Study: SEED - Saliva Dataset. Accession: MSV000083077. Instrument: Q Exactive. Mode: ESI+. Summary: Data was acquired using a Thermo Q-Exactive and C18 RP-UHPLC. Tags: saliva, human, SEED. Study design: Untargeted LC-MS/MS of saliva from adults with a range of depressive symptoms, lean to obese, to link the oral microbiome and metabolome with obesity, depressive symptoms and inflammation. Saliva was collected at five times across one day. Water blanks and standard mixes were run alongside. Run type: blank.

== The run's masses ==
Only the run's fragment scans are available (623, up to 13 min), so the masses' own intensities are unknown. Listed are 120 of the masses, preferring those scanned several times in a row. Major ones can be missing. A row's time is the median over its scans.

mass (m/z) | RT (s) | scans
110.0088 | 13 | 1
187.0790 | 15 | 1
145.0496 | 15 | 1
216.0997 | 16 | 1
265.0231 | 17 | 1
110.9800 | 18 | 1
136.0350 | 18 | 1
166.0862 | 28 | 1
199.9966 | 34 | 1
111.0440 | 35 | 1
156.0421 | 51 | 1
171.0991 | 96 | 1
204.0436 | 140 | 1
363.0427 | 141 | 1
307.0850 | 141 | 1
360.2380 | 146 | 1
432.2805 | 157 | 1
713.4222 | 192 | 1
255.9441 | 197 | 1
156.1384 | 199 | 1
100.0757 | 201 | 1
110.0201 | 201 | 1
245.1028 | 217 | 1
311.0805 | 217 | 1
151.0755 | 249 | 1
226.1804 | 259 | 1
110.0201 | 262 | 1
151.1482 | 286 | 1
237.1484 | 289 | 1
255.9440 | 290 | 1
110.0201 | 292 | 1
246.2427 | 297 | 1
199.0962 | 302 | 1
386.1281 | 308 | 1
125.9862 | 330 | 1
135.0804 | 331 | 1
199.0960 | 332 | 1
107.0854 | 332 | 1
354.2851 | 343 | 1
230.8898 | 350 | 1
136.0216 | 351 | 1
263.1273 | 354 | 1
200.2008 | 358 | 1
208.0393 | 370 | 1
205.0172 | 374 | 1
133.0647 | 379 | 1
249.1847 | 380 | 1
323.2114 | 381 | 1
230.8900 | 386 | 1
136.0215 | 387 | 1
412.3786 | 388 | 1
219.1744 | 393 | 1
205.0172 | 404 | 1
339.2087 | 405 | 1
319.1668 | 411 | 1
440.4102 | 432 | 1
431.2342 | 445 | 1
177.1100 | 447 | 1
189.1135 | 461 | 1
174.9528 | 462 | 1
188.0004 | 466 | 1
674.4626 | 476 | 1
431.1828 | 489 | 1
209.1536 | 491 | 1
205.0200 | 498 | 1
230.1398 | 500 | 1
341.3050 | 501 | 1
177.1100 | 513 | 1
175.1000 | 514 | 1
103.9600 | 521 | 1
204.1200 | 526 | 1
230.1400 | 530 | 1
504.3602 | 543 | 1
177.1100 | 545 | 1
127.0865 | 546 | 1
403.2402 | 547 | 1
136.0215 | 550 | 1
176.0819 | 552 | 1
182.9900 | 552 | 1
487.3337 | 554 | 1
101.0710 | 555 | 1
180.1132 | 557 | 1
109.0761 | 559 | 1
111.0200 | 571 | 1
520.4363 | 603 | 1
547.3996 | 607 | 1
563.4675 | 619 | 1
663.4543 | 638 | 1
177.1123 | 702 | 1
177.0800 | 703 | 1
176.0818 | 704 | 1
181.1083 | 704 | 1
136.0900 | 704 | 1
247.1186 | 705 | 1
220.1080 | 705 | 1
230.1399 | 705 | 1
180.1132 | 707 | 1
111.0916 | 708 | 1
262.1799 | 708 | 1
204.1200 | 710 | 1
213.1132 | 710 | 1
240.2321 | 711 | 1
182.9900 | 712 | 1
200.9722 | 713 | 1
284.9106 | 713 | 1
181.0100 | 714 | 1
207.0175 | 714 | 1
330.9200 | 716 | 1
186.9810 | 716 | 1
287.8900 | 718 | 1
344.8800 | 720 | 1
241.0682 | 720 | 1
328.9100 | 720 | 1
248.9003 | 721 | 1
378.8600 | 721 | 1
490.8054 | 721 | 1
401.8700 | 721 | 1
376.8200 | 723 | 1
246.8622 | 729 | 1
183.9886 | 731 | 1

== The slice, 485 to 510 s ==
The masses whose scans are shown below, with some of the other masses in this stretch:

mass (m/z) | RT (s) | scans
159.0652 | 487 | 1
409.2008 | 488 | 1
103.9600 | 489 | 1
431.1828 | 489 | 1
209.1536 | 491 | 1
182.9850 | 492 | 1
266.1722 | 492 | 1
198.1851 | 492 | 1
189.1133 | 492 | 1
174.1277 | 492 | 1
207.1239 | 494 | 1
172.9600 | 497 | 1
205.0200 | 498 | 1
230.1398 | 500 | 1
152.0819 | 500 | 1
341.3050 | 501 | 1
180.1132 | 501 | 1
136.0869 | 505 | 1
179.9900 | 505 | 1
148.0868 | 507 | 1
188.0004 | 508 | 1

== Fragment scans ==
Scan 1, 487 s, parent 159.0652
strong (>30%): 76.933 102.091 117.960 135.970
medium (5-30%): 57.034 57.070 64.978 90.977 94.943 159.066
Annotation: Reads as inorganic or metal-containing ion. A better scan would help confirm this.

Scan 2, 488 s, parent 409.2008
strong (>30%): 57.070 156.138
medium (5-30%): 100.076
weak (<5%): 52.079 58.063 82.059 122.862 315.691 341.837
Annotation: Tentatively S-(dibutylcarbamoyldisulfanyl) N,N-dibutylcarbamothioate, CCCCN(CCCC)C(=O)SSSC(=O)N(CCCC)CCCC (C18H36N2O2S3, [M+H]+).
Structure candidates for C18H36N2O2S3 [M+H]+, most likely first: S-(dibutylcarbamoyldisulfanyl) N,N-dibutylcarbamothioate, CCCCN(CCCC)C(=O)SSSC(=O)N(CCCC)CCCC (0.66); other (0.34)
Peak assignments: 57.070: C4H9+; 100.076: C5H10NO+; 156.138: C9H18NO+

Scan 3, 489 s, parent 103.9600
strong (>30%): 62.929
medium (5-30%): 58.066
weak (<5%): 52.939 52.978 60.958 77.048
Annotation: Reads as inorganic or metal-containing ion. A better scan would help confirm this.

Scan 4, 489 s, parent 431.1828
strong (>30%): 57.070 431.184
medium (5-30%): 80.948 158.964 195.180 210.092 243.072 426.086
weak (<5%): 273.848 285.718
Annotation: Elutes with scan 2, and the two masses fit one molecule, C18H36N2O2S3, as [M+H]+ there and [M+Na]+ here. Tentatively S-(dibutylcarbamoyldisulfanyl) N,N-dibutylcarbamothioate, CCCCN(CCCC)C(=O)SSSC(=O)N(CCCC)CCCC (C18H36N2O2S3, [M+Na]+). Another ion of the same compound would help confirm this.
Peak assignments: 57.070: C4H9+; 431.184: C18H36N2NaO2S3+ precursor

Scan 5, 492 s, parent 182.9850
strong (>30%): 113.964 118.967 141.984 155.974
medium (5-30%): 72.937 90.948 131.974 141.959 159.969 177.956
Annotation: Reads as inorganic or metal-containing ion.

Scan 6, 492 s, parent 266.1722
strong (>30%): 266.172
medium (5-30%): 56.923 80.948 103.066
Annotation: Best ion formula, uncertain: C13H25NNaO3+. Another ion of the same compound would help confirm this.

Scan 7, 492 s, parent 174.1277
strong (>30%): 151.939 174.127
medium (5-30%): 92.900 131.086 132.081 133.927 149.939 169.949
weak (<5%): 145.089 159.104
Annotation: Composition C12H16N+; not identified further.

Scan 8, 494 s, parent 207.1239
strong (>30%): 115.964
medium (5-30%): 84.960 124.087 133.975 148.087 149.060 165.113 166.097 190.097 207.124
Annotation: Composition C10H15N4O+; not identified further. A better scan would help confirm this. Some main peaks are unassigned, so the spectrum may be mixed.

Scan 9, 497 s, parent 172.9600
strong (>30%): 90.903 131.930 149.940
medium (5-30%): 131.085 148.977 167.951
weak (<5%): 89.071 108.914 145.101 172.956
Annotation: Reads as inorganic or metal-containing ion.

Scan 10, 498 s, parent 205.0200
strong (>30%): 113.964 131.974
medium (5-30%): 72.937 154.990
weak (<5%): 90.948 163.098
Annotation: Reads as inorganic or metal-containing ion.

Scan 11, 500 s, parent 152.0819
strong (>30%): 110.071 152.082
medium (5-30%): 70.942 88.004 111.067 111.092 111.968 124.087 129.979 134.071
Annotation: Best ion formula, uncertain: C7H10N3O+.

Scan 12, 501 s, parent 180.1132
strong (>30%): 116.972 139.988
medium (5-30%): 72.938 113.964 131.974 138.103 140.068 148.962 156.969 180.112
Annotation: Best ion formula, uncertain: C9H14N3O+. The call may need more than this one scan. Some main peaks are unassigned, so the spectrum may be mixed.

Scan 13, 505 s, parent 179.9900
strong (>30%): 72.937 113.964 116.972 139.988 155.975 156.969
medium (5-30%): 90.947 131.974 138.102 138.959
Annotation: Reads as inorganic or metal-containing ion.

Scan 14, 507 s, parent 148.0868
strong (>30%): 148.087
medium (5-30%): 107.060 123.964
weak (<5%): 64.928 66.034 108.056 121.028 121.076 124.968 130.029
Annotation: Best ion formula, uncertain: C8H10N3+.

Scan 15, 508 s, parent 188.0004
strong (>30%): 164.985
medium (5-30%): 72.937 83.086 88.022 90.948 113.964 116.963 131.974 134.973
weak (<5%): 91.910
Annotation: Reads as inorganic or metal-containing ion.

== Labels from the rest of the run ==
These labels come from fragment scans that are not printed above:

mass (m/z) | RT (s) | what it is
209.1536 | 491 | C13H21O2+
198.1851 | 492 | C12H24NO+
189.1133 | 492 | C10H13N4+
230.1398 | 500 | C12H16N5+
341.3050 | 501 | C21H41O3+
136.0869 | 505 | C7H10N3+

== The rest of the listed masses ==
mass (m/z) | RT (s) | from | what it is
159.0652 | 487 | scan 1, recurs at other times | probably an inorganic or metal-containing ion (perhaps background, or a peak's tail)
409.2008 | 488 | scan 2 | tentatively S-(dibutylcarbamoyldisulfanyl) N,N-dibutylcarbamothioate, C18H36N2O2S3 [M+H]+, usually a lab contaminant
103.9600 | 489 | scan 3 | probably an inorganic or metal-containing ion
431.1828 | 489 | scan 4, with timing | probably [M+Na]+ of the molecule that gives 409.2008 (C18H36N2O2S3), usually a lab contaminant
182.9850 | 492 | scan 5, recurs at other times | probably an inorganic or metal-containing ion (perhaps background, or a peak's tail)
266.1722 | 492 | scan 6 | tentatively C13H25NNaO3+
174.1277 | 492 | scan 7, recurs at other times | probably C12H16N+ (perhaps background, or a peak's tail)
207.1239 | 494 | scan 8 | probably C10H15N4O+ (the spectrum may be mixed)
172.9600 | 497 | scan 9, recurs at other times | probably an inorganic or metal-containing ion (perhaps background, or a peak's tail)
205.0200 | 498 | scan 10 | probably an inorganic or metal-containing ion
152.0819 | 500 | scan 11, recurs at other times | tentatively C7H10N3O+ (perhaps background, or a peak's tail)
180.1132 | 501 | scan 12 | tentatively C9H14N3O+ (the spectrum may be mixed)
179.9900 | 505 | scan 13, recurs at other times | probably an inorganic or metal-containing ion (perhaps background, or a peak's tail)
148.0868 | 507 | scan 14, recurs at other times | tentatively C8H10N3+ (perhaps background, or a peak's tail)
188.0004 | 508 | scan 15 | probably an inorganic or metal-containing ion

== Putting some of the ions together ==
- At 488 s, 2 masses probably come from one molecule, tentatively S-(dibutylcarbamoyldisulfanyl) N,N-dibutylcarbamothioate (C18H36N2O2S3), usually a lab contaminant: 409.2008 [M+H]+ and 431.1828 [M+Na]+.